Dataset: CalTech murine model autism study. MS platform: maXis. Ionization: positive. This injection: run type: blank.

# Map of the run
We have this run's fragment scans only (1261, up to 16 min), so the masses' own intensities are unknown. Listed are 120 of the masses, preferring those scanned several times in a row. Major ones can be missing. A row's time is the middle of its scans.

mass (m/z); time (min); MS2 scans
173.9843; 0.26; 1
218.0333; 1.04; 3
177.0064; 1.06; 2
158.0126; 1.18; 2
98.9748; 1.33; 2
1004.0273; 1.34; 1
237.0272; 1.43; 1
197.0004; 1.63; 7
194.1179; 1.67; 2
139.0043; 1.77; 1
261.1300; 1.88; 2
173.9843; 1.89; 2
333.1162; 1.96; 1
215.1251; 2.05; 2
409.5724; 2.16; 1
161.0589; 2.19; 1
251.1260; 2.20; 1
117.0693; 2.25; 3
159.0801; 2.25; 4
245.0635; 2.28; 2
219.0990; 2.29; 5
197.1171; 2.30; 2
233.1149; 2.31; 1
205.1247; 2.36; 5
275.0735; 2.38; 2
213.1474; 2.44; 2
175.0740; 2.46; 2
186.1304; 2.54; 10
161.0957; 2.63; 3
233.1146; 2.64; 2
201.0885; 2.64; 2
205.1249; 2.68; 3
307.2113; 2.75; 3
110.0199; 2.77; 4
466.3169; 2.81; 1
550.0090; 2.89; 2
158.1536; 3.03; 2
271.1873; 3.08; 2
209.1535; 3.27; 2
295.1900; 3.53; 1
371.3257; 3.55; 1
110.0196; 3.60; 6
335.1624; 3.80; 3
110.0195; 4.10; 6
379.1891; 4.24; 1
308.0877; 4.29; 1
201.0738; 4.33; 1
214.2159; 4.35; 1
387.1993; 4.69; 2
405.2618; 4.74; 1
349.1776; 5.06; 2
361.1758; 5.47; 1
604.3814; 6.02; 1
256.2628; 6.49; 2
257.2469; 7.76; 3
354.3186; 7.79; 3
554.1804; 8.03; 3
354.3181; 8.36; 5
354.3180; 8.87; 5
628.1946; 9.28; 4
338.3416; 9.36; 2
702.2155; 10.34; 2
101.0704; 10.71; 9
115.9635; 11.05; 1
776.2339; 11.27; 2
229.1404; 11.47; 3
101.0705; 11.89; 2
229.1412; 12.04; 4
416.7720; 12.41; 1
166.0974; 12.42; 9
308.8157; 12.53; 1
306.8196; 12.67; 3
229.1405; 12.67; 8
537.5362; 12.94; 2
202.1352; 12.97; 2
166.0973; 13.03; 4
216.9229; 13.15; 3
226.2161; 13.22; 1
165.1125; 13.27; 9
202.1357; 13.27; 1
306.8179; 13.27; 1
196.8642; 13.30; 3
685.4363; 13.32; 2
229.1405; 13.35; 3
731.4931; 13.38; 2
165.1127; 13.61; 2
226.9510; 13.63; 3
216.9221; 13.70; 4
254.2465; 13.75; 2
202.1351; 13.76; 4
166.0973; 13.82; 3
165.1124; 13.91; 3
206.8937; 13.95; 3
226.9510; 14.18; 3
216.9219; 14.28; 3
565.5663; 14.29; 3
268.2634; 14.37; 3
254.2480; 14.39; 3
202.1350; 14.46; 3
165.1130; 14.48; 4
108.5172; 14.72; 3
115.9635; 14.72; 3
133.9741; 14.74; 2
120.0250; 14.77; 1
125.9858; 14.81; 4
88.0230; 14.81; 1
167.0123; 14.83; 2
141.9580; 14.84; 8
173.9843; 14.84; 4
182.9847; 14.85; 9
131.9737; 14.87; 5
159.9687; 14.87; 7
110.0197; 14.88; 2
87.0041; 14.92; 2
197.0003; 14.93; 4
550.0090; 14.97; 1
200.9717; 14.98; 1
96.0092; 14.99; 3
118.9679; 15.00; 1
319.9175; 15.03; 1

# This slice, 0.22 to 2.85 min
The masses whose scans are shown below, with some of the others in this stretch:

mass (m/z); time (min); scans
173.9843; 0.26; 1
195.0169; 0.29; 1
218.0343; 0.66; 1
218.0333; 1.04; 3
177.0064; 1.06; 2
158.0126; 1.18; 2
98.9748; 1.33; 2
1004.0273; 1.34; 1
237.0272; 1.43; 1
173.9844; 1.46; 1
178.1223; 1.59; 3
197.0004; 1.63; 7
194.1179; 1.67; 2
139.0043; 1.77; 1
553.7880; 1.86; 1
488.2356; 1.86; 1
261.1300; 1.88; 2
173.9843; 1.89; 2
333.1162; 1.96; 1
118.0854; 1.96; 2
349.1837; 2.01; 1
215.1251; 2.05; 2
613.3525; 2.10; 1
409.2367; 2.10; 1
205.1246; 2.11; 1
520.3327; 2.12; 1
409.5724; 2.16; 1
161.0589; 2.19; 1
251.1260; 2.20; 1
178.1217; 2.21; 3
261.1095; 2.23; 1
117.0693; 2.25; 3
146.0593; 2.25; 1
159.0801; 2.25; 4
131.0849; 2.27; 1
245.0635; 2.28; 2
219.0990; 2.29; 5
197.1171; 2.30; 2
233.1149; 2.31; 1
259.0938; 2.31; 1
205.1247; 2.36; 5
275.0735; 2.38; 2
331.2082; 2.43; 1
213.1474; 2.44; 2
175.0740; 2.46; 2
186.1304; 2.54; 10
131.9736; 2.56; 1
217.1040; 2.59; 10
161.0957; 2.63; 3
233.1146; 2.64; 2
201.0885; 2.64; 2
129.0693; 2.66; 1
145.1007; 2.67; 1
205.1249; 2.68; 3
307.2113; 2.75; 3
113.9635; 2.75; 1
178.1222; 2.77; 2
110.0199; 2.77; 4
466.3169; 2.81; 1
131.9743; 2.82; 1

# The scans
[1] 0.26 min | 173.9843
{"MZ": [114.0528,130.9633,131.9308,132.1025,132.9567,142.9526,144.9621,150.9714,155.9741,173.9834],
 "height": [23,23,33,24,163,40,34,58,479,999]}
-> Likely inorganic or metal-containing ion. Estimated probability 0.80.

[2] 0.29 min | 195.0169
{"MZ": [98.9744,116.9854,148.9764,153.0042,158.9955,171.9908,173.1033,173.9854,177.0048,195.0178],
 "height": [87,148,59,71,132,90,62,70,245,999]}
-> Likely inorganic or metal-containing ion. This scan alone may not settle the call. Estimated probability 0.78.

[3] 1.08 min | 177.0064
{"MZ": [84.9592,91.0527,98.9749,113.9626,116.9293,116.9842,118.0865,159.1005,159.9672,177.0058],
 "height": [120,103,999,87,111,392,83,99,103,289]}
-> Likely inorganic or metal-containing ion. Estimated probability 0.80.

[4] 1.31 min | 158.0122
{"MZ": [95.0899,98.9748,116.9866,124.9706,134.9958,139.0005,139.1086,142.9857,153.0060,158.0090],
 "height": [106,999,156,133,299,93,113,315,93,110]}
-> Ion formula C2H8NO5S+; adduct and structure open. This ion alone may not settle the call.

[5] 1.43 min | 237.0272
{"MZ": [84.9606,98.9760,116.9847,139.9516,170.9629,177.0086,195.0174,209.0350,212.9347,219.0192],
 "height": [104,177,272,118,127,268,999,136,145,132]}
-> Likely metal adduct ion. This scan alone may not settle the call. Estimated probability 0.80.

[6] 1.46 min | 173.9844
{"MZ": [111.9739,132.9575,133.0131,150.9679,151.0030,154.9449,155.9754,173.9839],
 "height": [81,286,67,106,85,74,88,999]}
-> Tentative composition C5H4NO4S+. This scan alone may not settle the call.

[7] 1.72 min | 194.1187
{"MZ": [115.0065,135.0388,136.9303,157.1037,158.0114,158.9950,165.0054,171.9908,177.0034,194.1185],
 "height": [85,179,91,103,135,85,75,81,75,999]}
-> Tentative composition C11H16NO2+. This scan alone may not settle the call.

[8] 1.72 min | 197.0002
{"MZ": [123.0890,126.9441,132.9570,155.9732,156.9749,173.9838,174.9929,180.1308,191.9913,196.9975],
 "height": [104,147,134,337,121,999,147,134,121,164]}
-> Likely inorganic or metal-containing ion. Estimated probability 0.80.

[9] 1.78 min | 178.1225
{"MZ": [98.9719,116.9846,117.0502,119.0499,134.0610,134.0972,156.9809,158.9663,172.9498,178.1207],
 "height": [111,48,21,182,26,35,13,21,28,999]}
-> Ion C11H16NO+, likely [M+H]+ of C11H15NO; structure open. Estimated probability 0.76.
Annotated peaks:
  m/z 119.0499 C8H7O+ loss of C3H9N
  m/z 134.0610 C8H8NO+ loss of C3H8
  m/z 134.0972 C9H12N+ loss of C2H4O
  m/z 178.1207 C11H16NO+ (precursor)

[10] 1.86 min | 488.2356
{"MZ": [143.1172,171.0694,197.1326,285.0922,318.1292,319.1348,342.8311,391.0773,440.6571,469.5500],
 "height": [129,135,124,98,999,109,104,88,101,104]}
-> Tentatively Cc1ncsc1-c1ccc(CNC(=O)C2CC(O)CN2C(=O)C(NC(=O)CN)C(C)(C)C)cc1 or a related isomer (C24H33N5O4S, [M+H]+). This scan alone may not settle the call. Estimated probability 0.64.
Annotated peaks:
  m/z 143.1172 C7H15N2O+
  m/z 171.0694 C6H11N4S+
  m/z 197.1326 C15H17+
  m/z 318.1292 C21H20NS+

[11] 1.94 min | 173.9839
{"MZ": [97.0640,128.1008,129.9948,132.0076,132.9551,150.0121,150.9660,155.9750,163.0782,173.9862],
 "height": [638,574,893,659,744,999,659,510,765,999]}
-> Tentative composition C5H4NO4S+. This scan alone may not settle the call.

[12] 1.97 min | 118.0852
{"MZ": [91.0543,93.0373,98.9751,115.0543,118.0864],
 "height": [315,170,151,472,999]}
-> Tentative composition C5H12NO2+. This scan alone may not settle the call.

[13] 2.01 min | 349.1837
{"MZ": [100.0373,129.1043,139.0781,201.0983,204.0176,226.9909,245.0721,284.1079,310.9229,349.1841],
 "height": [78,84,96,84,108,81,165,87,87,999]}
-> Tentative composition C14H30NaO8+. This ion alone may not settle the call.

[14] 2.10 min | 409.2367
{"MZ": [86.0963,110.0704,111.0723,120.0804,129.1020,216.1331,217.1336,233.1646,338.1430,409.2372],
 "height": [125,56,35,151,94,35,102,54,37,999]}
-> Not annotated.

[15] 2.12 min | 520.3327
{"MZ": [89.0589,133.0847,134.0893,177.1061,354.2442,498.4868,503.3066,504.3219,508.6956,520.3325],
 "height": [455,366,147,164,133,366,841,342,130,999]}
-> [M+NH4]+ of C22H46O12, probably undecaethylene glycol, OCCOCCOCCOCCOCCOCCOCCOCCOCCOCCOCCO.

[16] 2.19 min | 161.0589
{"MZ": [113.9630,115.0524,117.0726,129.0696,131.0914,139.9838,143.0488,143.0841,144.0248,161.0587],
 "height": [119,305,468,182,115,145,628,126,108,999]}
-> Ion C10H9O2+, likely [M+H]+ of C10H8O2; structure open.

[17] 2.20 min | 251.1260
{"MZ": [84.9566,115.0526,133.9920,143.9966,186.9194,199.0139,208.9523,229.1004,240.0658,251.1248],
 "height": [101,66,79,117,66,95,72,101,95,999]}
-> Ion formula C12H20NaO4+; adduct and structure open. This ion alone may not settle the call.

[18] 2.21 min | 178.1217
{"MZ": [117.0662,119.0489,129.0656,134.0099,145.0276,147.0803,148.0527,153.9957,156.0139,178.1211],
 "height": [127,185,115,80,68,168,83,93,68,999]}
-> Tentative composition C11H16NO+.

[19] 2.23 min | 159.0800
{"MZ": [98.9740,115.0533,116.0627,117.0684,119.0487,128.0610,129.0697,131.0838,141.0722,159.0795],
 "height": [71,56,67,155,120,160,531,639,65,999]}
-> Ion formula C11H11O+; adduct and structure open. This scan alone may not settle the call. Estimated probability 0.98.
Annotated peaks:
  m/z 115.0533 C9H7+ loss of C2H4O
  m/z 117.0684 C9H9+ loss of C2H2O
  m/z 119.0487 C8H7O+ loss of C3H4
  m/z 129.0697 C10H9+ loss of CH2O
  m/z 159.0795 C11H11O+ (precursor)

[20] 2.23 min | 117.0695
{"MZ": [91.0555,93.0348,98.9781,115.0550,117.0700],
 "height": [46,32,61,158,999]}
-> Tentative composition C9H9+. This scan alone may not settle the call.

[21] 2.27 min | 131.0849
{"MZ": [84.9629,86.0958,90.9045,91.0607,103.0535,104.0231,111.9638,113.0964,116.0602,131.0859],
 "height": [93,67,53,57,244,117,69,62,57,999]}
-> Mass differences fit C2H4 to 103.0535.

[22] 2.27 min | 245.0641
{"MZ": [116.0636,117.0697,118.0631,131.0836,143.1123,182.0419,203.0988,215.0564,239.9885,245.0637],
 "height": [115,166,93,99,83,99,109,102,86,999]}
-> Not annotated.

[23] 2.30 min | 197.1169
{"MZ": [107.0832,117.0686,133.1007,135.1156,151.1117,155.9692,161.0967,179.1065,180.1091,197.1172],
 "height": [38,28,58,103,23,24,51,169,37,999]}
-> [M+H]+ of C11H16O3, probably Loliolide, CC1(C)CC(O)CC2(C)OC(=O)C=C12. Estimated probability 0.80.
Structure candidates for C11H16O3 [M+H]+, most likely first:
  Loliolide, CC1(C)CC(O)CC2(C)OC(=O)C=C12 0.80
  something else 0.20
Annotated peaks:
  m/z 117.0686 C9H9+
  m/z 133.1007 C10H13+ loss of CH2O2 + H2O
  m/z 135.1156 C10H15+ loss of CH2O3
  m/z 151.1117 C10H15O+ loss of CH2O2
  m/z 161.0967 C11H13O+ loss of 2 H2O
  m/z 179.1065 C11H15O2+ loss of H2O
  m/z 197.1172 C11H17O3+ (precursor)

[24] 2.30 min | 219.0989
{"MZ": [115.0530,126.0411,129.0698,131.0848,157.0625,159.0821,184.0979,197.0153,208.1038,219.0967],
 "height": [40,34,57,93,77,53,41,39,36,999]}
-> Elutes with scan 23, and the two masses fit one molecule, C11H16O3, as [M+H]+ there and [M+Na]+ here. So this ion is probably C11H16NaO3+.

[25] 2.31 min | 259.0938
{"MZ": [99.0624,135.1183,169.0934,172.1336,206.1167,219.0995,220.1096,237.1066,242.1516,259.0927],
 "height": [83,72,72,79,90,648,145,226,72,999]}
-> Tentative composition C13H16NaO4+.

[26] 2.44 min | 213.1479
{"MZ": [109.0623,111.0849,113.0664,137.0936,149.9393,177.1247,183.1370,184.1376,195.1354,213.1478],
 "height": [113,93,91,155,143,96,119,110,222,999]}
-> Tentative composition C12H21O3+.

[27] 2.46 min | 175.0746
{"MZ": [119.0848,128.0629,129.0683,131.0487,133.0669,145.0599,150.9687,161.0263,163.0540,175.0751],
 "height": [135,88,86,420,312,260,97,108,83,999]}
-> Tentative composition C11H11O2+.

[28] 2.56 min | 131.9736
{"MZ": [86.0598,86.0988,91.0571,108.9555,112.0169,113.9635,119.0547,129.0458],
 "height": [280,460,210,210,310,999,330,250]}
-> Likely iron adduct ion: FeC2H6NO2+. This scan alone may not settle the call. Estimated probability 0.91.

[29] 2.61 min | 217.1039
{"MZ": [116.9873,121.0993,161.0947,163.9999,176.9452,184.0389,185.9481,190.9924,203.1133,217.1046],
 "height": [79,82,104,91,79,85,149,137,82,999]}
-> Tentative composition C9H14N4NaO+. This scan alone may not settle the call.

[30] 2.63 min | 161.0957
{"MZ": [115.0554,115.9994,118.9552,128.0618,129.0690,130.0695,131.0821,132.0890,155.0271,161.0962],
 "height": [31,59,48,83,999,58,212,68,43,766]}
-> Tentative composition C11H13O+. This scan alone may not settle the call. Estimated probability 0.80.
Structure candidates for C11H12O [M+H]+, most likely first:
  1-methoxy-7-methyl-1H-indene, COC1C=Cc2cccc(C)c21 0.08
  1-methoxy-2,3-dihydronaphthalene, COC1=c2ccccc2=CCC1 0.05
  something else 0.87
Annotated peaks:
  m/z 129.0690 C10H9+ loss of CH4O
  m/z 161.0962 C11H13O+ (precursor)

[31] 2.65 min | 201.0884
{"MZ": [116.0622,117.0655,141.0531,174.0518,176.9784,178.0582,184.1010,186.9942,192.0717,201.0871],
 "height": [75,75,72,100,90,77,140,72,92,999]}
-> Ion formula C11H14NaO2+; adduct and structure open. This ion alone may not settle the call.

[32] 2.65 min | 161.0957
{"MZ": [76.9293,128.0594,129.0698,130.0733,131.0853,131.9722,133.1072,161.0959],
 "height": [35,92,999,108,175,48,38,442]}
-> Ion formula C11H13O+; adduct and structure open. Estimated probability 0.97.
Annotated peaks:
  m/z 129.0698 C10H9+ loss of CH4O
  m/z 131.0853 C10H11+ loss of CH2O
  m/z 161.0959 C11H13O+ (precursor)

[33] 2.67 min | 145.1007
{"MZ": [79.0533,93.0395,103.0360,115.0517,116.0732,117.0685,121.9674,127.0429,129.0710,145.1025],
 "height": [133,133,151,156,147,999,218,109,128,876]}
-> Mass differences fit C2H4 to 117.0685. Formula candidates: C11H13+, score 0.43.

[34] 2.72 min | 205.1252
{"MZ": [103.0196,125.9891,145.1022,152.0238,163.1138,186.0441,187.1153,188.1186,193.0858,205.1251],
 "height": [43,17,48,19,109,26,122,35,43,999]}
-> Tentative composition C10H21O2S+. This scan alone may not settle the call.

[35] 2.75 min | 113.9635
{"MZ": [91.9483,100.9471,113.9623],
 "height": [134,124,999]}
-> Likely iron adduct ion: FeC2H4NO+. This scan alone may not settle the call. Estimated probability 0.93.

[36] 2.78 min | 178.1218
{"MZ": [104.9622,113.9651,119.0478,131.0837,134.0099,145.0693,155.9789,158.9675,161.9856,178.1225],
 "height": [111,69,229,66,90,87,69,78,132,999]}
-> Tentative composition C11H16NO+. This scan alone may not settle the call.

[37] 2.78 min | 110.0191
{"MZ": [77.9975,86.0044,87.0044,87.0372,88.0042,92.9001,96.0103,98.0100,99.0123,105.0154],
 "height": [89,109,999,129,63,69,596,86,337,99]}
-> Likely inorganic or metal-containing ion. Estimated probability 0.81.

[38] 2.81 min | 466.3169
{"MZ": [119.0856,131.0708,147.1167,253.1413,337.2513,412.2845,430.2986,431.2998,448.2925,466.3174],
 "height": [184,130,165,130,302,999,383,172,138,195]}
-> Tentatively glycocholic acid, CC(CCC(=O)NCC(=O)O)C1CCC2C3C(O)CC4CC(O)CCC4(C)C3CC(O)C12C or a related isomer (C26H43NO6, [M+H]+). Estimated probability 0.64. Likely class: Steroids and steroid derivatives.
Annotated peaks:
  m/z 119.0856 C9H11+
  m/z 131.0708 C6H11O3+
  m/z 147.1167 C11H15+
  m/z 253.1413 C14H21O4+
  m/z 337.2513 C24H33O+
  m/z 412.2845 C26H38NO3+ loss of 3 H2O
  m/z 466.3174 C26H44NO6+ (precursor)

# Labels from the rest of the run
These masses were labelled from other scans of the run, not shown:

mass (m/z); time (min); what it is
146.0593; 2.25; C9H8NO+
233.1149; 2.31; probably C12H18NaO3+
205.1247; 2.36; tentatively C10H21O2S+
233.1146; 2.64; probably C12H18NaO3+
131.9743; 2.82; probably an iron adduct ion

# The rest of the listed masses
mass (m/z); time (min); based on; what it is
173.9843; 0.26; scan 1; probably an inorganic or metal-containing ion
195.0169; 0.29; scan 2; probably an inorganic or metal-containing ion
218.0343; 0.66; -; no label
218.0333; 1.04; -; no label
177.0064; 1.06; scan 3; probably an inorganic or metal-containing ion
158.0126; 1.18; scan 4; probably C2H8NO5S+
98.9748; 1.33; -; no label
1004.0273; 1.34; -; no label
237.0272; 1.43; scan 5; probably a metal adduct ion
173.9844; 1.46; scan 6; tentatively C5H4NO4S+
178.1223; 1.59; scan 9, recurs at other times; probably C11H15NO [M+H]+ (perhaps background, or a peak's tail)
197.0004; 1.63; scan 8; probably an inorganic or metal-containing ion
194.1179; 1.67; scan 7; tentatively C11H16NO2+
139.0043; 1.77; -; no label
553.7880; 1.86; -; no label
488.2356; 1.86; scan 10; tentatively Cc1ncsc1-c1ccc(CNC(=O)C2CC(O)CN2C(=O)C(NC(=O)CN)C(C)(C)C)cc1 or an isomer, C24H33N5O4S [M+H]+
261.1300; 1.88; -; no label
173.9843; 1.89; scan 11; tentatively C5H4NO4S+
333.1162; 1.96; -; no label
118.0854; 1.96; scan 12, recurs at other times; tentatively C5H12NO2+ (perhaps background, or a peak's tail)
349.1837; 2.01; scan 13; tentatively C14H30NaO8+
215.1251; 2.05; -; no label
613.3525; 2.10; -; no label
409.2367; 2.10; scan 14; no label
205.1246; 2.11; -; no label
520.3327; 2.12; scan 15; likely undecaethylene glycol, C22H46O12 [M+NH4]+, usually a lab contaminant
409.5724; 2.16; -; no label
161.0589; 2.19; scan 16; probably C10H8O2 [M+H]+
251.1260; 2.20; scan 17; probably C12H20NaO4+
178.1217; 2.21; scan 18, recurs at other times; tentatively C11H16NO+ (perhaps background, or a peak's tail)
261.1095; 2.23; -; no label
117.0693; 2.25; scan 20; tentatively C9H9+
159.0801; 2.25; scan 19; probably C11H11O+
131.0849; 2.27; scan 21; no label
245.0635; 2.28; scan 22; no label
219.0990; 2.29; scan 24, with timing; probably [M+Na]+ of the molecule that gives 197.1171 (likely Loliolide)
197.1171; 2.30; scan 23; likely Loliolide, C11H16O3 [M+H]+
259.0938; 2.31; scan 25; tentatively C13H16NaO4+
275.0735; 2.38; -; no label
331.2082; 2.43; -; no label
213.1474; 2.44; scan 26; tentatively C12H21O3+
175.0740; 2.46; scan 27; tentatively C11H11O2+
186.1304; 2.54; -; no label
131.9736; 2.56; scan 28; probably an iron adduct ion
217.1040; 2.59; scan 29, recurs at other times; tentatively C9H14N4NaO+ (perhaps background, or a peak's tail)
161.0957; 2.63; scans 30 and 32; tentatively C11H13O+
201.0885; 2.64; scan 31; probably C11H14NaO2+
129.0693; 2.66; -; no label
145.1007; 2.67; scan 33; no label
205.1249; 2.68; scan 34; tentatively C10H21O2S+
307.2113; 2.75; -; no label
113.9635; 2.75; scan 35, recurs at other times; probably an iron adduct ion (perhaps background, or a peak's tail)
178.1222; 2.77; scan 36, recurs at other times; tentatively C11H16NO+ (perhaps background, or a peak's tail)
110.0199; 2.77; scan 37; probably an inorganic or metal-containing ion
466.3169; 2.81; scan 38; tentatively glycocholic acid or an isomer, C26H43NO6 [M+H]+

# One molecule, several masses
- At 2.30 min, 2 masses probably come from one molecule, likely Loliolide (C11H16O3): 197.1171 [M+H]+ and 219.0990 [M+Na]+.